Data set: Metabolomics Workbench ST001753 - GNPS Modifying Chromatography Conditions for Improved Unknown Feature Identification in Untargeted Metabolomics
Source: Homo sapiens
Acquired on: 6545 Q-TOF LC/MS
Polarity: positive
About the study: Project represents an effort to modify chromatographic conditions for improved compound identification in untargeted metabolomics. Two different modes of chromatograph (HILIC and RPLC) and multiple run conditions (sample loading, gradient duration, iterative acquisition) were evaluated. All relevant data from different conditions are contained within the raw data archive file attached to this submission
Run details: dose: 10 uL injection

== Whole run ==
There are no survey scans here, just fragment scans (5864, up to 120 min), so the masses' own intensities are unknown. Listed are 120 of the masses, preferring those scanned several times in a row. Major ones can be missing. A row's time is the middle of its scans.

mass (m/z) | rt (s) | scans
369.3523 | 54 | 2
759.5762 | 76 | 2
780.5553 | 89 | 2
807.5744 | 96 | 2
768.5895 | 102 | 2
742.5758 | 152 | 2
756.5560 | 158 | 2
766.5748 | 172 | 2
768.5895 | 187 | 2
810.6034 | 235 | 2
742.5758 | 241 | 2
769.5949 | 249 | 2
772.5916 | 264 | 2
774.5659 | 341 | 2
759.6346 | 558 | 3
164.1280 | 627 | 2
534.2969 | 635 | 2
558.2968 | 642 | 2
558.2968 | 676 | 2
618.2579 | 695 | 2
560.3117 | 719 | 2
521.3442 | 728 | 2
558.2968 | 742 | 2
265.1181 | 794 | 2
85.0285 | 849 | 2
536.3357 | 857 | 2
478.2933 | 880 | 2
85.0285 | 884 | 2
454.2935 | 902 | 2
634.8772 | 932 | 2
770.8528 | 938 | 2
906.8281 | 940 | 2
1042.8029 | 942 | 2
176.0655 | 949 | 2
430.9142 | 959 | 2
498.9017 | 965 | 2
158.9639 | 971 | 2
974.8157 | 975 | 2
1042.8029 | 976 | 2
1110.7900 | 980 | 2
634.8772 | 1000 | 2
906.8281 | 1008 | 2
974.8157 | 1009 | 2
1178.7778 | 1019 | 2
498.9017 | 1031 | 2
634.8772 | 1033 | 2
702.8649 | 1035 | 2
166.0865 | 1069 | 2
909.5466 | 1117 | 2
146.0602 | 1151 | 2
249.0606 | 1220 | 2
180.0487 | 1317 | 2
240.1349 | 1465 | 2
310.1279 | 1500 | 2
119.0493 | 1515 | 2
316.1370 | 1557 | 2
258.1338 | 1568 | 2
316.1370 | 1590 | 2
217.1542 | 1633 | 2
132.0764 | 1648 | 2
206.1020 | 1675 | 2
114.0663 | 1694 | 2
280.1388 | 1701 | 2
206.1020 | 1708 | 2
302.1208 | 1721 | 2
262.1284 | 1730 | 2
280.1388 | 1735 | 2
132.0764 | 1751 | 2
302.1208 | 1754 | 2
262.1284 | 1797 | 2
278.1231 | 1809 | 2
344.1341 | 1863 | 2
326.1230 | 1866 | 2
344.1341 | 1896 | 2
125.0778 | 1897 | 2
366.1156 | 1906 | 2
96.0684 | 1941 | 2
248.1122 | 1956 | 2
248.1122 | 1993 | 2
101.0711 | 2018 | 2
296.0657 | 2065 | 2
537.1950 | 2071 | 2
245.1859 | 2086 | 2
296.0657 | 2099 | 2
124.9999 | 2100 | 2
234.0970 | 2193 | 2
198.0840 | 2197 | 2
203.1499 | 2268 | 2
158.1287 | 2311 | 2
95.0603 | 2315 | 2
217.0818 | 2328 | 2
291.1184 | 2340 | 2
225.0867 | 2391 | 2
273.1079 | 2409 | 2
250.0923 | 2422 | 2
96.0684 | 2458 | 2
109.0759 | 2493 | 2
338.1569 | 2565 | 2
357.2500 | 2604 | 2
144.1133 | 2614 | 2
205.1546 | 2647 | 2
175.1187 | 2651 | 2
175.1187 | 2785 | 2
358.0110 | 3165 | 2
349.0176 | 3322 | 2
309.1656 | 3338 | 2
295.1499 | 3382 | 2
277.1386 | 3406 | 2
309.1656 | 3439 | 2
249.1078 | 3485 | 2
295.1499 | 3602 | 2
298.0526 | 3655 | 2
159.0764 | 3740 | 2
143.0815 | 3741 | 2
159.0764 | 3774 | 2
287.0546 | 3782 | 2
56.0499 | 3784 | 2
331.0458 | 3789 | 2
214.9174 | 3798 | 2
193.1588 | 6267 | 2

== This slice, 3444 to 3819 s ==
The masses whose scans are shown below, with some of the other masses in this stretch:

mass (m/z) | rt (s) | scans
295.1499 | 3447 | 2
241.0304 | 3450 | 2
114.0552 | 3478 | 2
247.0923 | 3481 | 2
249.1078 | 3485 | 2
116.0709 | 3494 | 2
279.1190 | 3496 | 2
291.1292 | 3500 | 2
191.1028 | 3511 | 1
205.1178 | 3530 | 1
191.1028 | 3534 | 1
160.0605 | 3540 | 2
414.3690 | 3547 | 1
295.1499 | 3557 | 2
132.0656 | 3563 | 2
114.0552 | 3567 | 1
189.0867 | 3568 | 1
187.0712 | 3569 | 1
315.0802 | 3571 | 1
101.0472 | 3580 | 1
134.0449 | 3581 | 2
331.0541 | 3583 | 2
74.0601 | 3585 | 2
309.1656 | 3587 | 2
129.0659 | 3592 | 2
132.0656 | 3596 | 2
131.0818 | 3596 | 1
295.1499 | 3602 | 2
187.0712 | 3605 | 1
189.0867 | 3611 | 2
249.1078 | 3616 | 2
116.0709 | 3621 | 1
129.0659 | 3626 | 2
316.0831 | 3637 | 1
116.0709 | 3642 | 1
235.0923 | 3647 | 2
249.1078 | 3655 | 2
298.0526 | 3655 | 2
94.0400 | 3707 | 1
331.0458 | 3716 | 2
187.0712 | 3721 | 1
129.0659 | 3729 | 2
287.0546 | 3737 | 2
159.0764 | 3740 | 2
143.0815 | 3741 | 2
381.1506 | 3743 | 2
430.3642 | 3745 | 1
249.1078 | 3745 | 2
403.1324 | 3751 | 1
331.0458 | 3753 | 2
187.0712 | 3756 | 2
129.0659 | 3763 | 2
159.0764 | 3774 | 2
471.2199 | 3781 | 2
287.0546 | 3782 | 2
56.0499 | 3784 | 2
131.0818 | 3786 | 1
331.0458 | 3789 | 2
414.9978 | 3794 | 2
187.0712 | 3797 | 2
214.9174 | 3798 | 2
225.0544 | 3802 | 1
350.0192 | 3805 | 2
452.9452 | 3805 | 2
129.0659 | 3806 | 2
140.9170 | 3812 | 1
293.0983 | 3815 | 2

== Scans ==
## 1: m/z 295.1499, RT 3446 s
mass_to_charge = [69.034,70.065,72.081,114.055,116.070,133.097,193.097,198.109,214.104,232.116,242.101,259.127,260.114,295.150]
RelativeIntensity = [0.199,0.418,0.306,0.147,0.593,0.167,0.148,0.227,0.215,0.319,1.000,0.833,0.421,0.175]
Likely formula C11H22N2O7 ([M+H]+, ion C11H23N2O7+). (p = 0.95). Class: Carboxylic acids and derivatives.
Peak formulas, by exact mass: m/z 69.034 C4H5O+; m/z 70.065 C4H8N+; m/z 72.081 C4H10N+; m/z 114.055 C5H8NO2+; m/z 116.070 C5H10NO2+; m/z 133.097 C5H13N2O2+; m/z 193.097 C10H13N2O2+; m/z 242.101 C11H16NO5+; m/z 260.114 C11H18NO6+; m/z 295.150 C11H23N2O7+ (precursor)
Candidates for C11H22N2O7 [M+H]+, with the chance of each: 0.15 NCCCC(NCC(=O)C(O)C(O)C(O)CO)C(=O)O; 0.12 NC(CCCNCC(=O)C(O)C(O)C(O)CO)C(=O)O (in silico); 0.04 NC(CCCNCC1(O)OCC(O)C(O)C1O)C(=O)O; 0.69 none of these

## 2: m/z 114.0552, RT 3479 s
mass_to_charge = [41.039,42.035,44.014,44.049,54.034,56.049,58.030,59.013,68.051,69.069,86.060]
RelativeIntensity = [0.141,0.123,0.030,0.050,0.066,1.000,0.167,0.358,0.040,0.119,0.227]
Composition C5H8NO2+; not identified further. May be an in-source fragment. (p = 0.91).
Peak formulas, by exact mass: m/z 41.039 C3H5+; m/z 42.035 C2H4N+; m/z 44.049 C2H6N+; m/z 54.034 C3H4N+; m/z 56.049 C3H6N+; m/z 58.030 C2H4NO+; m/z 59.013 C2H3O2+; m/z 86.060 C4H8NO+

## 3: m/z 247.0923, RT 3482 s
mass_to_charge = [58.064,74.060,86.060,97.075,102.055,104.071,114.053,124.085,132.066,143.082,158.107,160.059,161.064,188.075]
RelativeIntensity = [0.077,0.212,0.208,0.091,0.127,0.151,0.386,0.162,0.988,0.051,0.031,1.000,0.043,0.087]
Composition C9H15N2O6+; not identified further. (p = 1.00). Class: Carboxylic acids and derivatives.
Peak formulas, by exact mass: m/z 58.064 C3H8N+; m/z 74.060 C3H8NO+; m/z 86.060 C4H8NO+; m/z 97.075 C5H9N2+; m/z 102.055 C4H8NO2+; m/z 104.071 C4H10NO2+; m/z 132.066 C5H10NO3+; m/z 143.082 C6H11N2O2+; m/z 160.059 C6H10NO4+
Candidates, with the chance of each: 0.17 O=C(O)CN(CO)CCN(CC(=O)O)CC(=O)O as [M+H-H2O]+; 0.06 C=[N+](CCN(CC(=O)O)CC(=O)O)CC(=O)O as [M]+; 0.77 none of these

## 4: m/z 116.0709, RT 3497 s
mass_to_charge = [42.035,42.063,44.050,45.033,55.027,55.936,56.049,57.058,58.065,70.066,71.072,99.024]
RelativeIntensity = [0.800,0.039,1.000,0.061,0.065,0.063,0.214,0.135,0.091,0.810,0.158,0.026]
Composition C5H10NO2+; not identified further. (p = 1.00).
Peak formulas, by exact mass: m/z 42.035 C2H4N+; m/z 44.050 C2H6N+; m/z 45.033 C2H5O+; m/z 56.049 C3H6N+; m/z 58.065 C3H8N+; m/z 70.066 C4H8N+

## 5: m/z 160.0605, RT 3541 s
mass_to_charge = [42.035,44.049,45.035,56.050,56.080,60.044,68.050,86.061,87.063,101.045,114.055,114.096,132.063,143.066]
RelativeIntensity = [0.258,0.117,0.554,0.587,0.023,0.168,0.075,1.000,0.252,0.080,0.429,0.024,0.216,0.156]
Tentative composition C6H10NO4+. May be an in-source fragment. (p = 0.89).
Peak formulas, by exact mass: m/z 44.049 C2H6N+; m/z 56.050 C3H6N+; m/z 60.044 C2H6NO+; m/z 68.050 C4H6N+; m/z 86.061 C4H8NO+; m/z 114.055 C5H8NO2+

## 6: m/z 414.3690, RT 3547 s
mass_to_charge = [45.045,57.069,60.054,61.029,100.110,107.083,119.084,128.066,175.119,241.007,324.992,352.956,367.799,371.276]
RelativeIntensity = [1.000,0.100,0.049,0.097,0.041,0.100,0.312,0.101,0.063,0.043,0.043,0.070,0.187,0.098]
Low-mass fragments fit 61.029 C2H5O2+, 57.069 C4H9+.

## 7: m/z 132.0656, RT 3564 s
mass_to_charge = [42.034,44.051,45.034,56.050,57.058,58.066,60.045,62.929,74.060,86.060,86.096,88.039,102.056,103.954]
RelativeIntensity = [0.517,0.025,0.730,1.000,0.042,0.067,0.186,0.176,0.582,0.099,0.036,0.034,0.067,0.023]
Composition C5H10NO3+; not identified further. (p = 0.95).
Peak formulas, by exact mass: m/z 42.034 C2H4N+; m/z 45.034 C2H5O+; m/z 56.050 C3H6N+; m/z 58.066 C3H8N+; m/z 60.045 C2H6NO+; m/z 74.060 C3H8NO+; m/z 86.060 C4H8NO+; m/z 102.056 C4H8NO2+

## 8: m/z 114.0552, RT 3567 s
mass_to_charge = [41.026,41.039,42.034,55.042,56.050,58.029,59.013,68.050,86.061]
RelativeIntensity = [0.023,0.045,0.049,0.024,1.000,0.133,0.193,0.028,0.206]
Composition C5H8NO2+; not identified further. May be an in-source fragment. (p = 0.91).
Peak formulas, by exact mass: m/z 41.039 C3H5+; m/z 42.034 C2H4N+; m/z 56.050 C3H6N+; m/z 58.029 C2H4NO+; m/z 59.013 C2H3O2+; m/z 86.061 C4H8NO+

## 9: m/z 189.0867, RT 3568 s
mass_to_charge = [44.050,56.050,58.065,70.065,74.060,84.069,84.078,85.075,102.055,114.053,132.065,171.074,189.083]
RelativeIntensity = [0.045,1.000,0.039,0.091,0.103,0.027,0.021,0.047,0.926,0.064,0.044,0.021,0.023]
Likely formula C7H12N2O4 ([M+H]+, ion C7H13N2O4+). (p = 0.85). Class: Carboxylic acids and derivatives.
Peak formulas, by exact mass: m/z 44.050 C2H6N+; m/z 56.050 C3H6N+; m/z 70.065 C4H8N+; m/z 74.060 C3H8NO+; m/z 85.075 C4H9N2+; m/z 102.055 C4H8NO2+; m/z 132.065 C5H10NO3+
Candidates for C7H12N2O4 [M+H]+, with the chance of each: 0.36 2-[3-(carboxymethyl)imidazolidin-1-yl]acetic acid, O=C(O)CN1CCN(CC(=O)O)C1; 0.64 none of these

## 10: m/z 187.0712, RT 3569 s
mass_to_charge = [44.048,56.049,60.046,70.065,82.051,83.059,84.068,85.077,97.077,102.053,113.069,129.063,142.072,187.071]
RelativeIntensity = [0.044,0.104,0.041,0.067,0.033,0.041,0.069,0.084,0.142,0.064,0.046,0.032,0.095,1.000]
Tentative composition C7H11N2O4+. The call may need more than this one scan.

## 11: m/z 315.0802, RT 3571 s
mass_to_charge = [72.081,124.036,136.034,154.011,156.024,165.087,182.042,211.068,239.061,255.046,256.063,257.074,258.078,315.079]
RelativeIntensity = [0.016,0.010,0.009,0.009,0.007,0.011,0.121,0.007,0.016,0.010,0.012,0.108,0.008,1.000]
Putatively EDTA (C10H16N2O8, [M+Na]+): O=C(O)CN(CCN(CC(=O)O)CC(=O)O)CC(=O)O. Compound class: Organic acids and derivatives > Carboxylic acids and derivatives.
Peak formulas, by exact mass: m/z 72.081 C4H10N+; m/z 154.011 C4H5NNaO4+; m/z 182.042 C6H9NNaO4+; m/z 257.074 C8H14N2NaO6+; m/z 315.079 C10H16N2NaO8+ (precursor)

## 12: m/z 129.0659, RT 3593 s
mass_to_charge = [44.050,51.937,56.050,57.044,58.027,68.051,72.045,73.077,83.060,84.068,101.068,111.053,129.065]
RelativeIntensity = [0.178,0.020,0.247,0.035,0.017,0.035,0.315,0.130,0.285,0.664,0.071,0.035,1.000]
Likely formula C5H8N2O2 ([M+H]+, ion C5H9N2O2+). (p = 0.96). Class: Carboxylic acids and derivatives.
Peak formulas, by exact mass: m/z 44.050 C2H6N+; m/z 56.050 C3H6N+; m/z 57.044 C2H5N2+; m/z 72.045 C3H6NO+; m/z 83.060 C4H7N2+; m/z 129.065 C5H9N2O2+ (precursor)
Candidates for C5H8N2O2 [M+H]+, with the chance of each: 0.13 2-(4,5-dihydroimidazol-1-yl)acetic acid, O=C(O)CN1C=NCC1 (in silico); 0.05 1,2,3,6-tetrahydropyrazine-5-carboxylic acid, O=C(O)C1=NCCNC1; 0.04 3-methyl-4,5-dihydroimidazole-4-carboxylic acid, CN1C=NCC1C(=O)O; 0.04 1-methyl-4,5-dihydroimidazole-4-carboxylic acid, CN1C=NC(C(=O)O)C1; 0.74 none of these

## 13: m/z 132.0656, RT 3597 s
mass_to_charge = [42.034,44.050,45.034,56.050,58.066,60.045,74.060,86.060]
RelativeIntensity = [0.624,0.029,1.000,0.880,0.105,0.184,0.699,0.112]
Composition C5H10NO3+; not identified further. (p = 0.95).
Peak formulas, by exact mass: m/z 42.034 C2H4N+; m/z 45.034 C2H5O+; m/z 56.050 C3H6N+; m/z 58.066 C3H8N+; m/z 60.045 C2H6NO+; m/z 74.060 C3H8NO+; m/z 86.060 C4H8NO+

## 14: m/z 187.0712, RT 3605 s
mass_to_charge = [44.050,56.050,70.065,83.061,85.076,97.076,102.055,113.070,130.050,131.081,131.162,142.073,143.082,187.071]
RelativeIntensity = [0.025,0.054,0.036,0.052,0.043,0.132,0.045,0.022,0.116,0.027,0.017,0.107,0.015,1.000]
Composition C7H11N2O4+; not identified further. (p = 0.99). Class: Carboxylic acids and derivatives.
Peak formulas, by exact mass: m/z 44.050 C2H6N+; m/z 56.050 C3H6N+; m/z 70.065 C4H8N+; m/z 83.061 C4H7N2+; m/z 85.076 C4H9N2+; m/z 97.076 C5H9N2+; m/z 102.055 C4H8NO2+; m/z 113.070 C5H9N2O+; m/z 130.050 C5H8NO3+; m/z 131.081 C5H11N2O2+; m/z 187.071 C7H11N2O4+ (precursor)

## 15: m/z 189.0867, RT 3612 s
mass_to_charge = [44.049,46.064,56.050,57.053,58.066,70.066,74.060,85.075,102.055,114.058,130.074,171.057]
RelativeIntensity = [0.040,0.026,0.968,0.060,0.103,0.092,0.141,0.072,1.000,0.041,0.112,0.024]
Composition C7H13N2O4+; not identified further. (p = 1.00). Class: Carboxylic acids and derivatives. May be an in-source fragment.
Peak formulas, by exact mass: m/z 56.050 C3H6N+; m/z 58.066 C3H8N+; m/z 70.066 C4H8N+; m/z 74.060 C3H8NO+; m/z 85.075 C4H9N2+; m/z 102.055 C4H8NO2+

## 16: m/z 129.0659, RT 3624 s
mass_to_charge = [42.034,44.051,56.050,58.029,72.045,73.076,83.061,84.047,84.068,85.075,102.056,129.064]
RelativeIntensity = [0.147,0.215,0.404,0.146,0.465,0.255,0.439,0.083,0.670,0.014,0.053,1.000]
Likely formula C5H8N2O2 ([M+H]+, ion C5H9N2O2+). (p = 0.96). Class: Carboxylic acids and derivatives.
Peak formulas, by exact mass: m/z 42.034 C2H4N+; m/z 56.050 C3H6N+; m/z 58.029 C2H4NO+; m/z 72.045 C3H6NO+; m/z 73.076 C3H9N2+; m/z 83.061 C4H7N2+; m/z 102.056 C4H8NO2+; m/z 129.064 C5H9N2O2+ (precursor)
Candidates for C5H8N2O2 [M+H]+, with the chance of each: 0.13 2-(4,5-dihydroimidazol-1-yl)acetic acid, O=C(O)CN1C=NCC1 (in silico); 0.05 1,2,3,6-tetrahydropyrazine-5-carboxylic acid, O=C(O)C1=NCCNC1; 0.04 3-methyl-4,5-dihydroimidazole-4-carboxylic acid, CN1C=NCC1C(=O)O; 0.04 1-methyl-4,5-dihydroimidazole-4-carboxylic acid, CN1C=NC(C(=O)O)C1; 0.74 none of these

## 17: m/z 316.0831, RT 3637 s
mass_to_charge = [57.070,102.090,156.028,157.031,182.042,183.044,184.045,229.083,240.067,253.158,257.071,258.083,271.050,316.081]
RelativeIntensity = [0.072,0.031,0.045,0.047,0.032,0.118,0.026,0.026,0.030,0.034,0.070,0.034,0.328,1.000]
Low-mass fragments fit 57.070 C4H9+.

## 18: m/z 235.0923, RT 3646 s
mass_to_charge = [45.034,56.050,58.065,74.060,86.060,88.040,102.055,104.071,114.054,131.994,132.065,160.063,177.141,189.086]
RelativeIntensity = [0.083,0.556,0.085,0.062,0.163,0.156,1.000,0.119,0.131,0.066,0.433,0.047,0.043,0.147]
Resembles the [M+H]+ spectrum of EDTA (O=C(O)CN(CCN(CC(=O)O)CC(=O)O)CC(=O)O, m/z 293.0979); the precursor differs by -C2H2O2. Ion C8H15N2O6+, neutral C8H14N2O6. The link is tentative.
Peak formulas, by exact mass: m/z 56.050 C3H6N+; m/z 74.060 C3H8NO+; m/z 86.060 C4H8NO+; m/z 88.040 C3H6NO2+; m/z 102.055 C4H8NO2+; m/z 104.071 C4H10NO2+; m/z 132.065 C5H10NO3+; m/z 189.086 C7H13N2O4+

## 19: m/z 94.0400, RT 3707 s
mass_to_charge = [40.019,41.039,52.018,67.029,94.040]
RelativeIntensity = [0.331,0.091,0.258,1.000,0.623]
Likely formula C4H3N3 ([M+H]+, ion C4H4N3+). (p = 0.99).
Peak formulas, by exact mass: m/z 40.019 C2H2N+; m/z 52.018 C3H2N+; m/z 67.029 C3H3N2+; m/z 94.040 C4H4N3+ (precursor)
Candidates for C4H3N3 [M+H]+, with the chance of each: 0.08 1H-imidazole-5-carbonitrile, N#Cc1cnc[nH]1; 0.07 2-(aminomethylidene)propanedinitrile, N#CC(C#N)=CN; 0.85 none of these

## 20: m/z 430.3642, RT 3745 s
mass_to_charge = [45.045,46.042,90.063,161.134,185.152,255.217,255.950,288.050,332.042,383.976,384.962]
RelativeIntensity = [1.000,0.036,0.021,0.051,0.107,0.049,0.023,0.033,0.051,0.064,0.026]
Tentative formulas, best first: C23H48N3O4+ 0.09.

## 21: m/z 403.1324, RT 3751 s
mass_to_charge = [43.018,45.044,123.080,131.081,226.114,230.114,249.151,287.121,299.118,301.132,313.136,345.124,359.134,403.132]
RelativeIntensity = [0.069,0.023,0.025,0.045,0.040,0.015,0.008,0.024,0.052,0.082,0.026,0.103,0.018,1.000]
Composition C14H24N2NaO10+; not identified further.

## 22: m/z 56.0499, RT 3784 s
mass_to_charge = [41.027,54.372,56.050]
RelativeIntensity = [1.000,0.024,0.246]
Tentative composition C3H6N+. May be an in-source fragment. (p = 0.72)

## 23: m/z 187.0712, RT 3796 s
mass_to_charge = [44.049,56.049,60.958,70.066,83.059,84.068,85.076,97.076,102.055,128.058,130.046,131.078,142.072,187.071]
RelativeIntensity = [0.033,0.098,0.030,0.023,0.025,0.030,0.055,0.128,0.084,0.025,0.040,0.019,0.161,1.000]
Composition C7H11N2O4+; not identified further. (p = 0.99). Class: Carboxylic acids and derivatives.
Peak formulas, by exact mass: m/z 44.049 C2H6N+; m/z 56.049 C3H6N+; m/z 85.076 C4H9N2+; m/z 97.076 C5H9N2+; m/z 102.055 C4H8NO2+; m/z 187.071 C7H11N2O4+ (precursor)

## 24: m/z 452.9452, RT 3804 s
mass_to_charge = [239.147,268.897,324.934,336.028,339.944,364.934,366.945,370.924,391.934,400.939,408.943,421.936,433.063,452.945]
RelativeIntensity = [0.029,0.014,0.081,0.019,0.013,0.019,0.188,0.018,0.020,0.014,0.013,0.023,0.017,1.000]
Likely inorganic or metal-containing ion. (p = 0.65)

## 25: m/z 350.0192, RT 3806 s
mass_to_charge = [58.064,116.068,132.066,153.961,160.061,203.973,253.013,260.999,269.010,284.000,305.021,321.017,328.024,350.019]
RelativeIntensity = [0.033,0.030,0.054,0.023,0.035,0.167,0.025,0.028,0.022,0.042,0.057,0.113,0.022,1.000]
Best formula C8H10ClF2N3O8 as [M+H]+; not identified further.
Peak formulas, by exact mass: m/z 132.066 C5H10NO3+; m/z 160.061 C6H10NO4+; m/z 350.019 C8H11ClF2N3O8+ (precursor)

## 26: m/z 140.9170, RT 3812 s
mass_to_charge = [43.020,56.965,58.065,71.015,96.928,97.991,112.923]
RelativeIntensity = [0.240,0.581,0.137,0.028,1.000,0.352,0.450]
Likely inorganic or metal-containing ion. (p = 0.80)

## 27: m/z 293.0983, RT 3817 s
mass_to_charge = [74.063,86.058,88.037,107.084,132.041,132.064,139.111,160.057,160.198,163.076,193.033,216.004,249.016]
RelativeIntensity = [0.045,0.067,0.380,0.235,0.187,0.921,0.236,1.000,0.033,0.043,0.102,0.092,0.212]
Composition C10H17N2O8+; not identified further. A better scan would help confirm this.

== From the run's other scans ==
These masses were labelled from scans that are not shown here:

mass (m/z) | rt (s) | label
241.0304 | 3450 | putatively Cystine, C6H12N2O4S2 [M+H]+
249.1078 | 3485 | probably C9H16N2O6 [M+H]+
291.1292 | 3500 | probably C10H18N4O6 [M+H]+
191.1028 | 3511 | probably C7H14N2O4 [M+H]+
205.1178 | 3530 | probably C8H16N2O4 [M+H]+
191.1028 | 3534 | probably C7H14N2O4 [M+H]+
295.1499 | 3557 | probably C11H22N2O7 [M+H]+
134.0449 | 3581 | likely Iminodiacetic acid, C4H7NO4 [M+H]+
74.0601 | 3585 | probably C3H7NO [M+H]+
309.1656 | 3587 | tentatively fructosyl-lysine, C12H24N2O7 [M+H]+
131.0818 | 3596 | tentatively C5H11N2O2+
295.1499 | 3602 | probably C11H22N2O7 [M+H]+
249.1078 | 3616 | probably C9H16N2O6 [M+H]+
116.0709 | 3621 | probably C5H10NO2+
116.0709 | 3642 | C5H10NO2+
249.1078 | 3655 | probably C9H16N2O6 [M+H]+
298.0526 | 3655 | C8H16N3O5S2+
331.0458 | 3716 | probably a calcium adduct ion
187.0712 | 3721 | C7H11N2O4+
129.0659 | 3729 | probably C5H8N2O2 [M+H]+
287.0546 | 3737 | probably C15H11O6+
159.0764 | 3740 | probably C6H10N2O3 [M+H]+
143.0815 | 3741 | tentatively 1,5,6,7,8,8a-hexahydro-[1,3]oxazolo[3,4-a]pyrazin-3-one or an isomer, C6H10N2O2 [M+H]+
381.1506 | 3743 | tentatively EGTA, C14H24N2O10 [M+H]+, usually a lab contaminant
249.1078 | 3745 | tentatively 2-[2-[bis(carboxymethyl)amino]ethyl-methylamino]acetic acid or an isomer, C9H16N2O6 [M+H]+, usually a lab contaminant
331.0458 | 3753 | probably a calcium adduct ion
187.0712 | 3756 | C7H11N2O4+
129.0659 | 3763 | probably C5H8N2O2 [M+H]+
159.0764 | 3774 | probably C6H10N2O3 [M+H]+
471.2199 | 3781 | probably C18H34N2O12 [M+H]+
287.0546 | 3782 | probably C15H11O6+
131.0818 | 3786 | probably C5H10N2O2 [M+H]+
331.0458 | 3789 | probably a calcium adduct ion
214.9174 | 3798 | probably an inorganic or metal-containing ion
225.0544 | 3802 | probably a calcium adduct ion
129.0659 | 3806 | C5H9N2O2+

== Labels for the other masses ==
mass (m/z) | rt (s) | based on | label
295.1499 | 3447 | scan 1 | probably C11H22N2O7 [M+H]+
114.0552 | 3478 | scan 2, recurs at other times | C5H8NO2+ (perhaps background, or a peak's tail)
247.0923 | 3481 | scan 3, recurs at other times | C9H15N2O6+ (perhaps background, or a peak's tail)
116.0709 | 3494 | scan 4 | C5H10NO2+
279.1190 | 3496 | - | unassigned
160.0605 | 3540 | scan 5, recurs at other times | tentatively C6H10NO4+ (perhaps background, or a peak's tail)
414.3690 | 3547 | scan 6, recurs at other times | unassigned (perhaps background, or a peak's tail)
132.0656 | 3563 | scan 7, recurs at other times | C5H10NO3+ (perhaps background, or a peak's tail)
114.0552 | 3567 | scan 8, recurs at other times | C5H8NO2+ (perhaps background, or a peak's tail)
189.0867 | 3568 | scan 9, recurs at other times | probably C7H12N2O4 [M+H]+ (perhaps background, or a peak's tail)
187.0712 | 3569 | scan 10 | tentatively C7H11N2O4+
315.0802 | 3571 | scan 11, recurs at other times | putatively EDTA, C10H16N2O8 [M+Na]+, usually a lab contaminant (perhaps background, or a peak's tail)
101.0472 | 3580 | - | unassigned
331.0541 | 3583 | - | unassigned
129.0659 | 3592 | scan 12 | probably C5H8N2O2 [M+H]+
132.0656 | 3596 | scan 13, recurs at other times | C5H10NO3+ (perhaps background, or a peak's tail)
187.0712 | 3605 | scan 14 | C7H11N2O4+
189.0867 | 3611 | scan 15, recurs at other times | C7H13N2O4+ (perhaps background, or a peak's tail)
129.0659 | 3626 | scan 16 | probably C5H8N2O2 [M+H]+
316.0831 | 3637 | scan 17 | unassigned
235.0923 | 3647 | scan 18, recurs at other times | probably C8H14N2O6 [M+H]+ (perhaps background, or a peak's tail)
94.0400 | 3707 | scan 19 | probably C4H3N3 [M+H]+
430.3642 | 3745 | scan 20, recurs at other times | unassigned (perhaps background, or a peak's tail)
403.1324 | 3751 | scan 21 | probably C14H24N2NaO10+
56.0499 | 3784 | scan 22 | tentatively C3H6N+
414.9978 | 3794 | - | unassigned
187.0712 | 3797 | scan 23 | C7H11N2O4+
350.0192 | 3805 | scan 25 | probably C8H10ClF2N3O8 [M+H]+
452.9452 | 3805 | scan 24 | probably an inorganic or metal-containing ion
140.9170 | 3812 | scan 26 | probably an inorganic or metal-containing ion
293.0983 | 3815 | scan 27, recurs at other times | probably C10H17N2O8+ (perhaps background, or a peak's tail)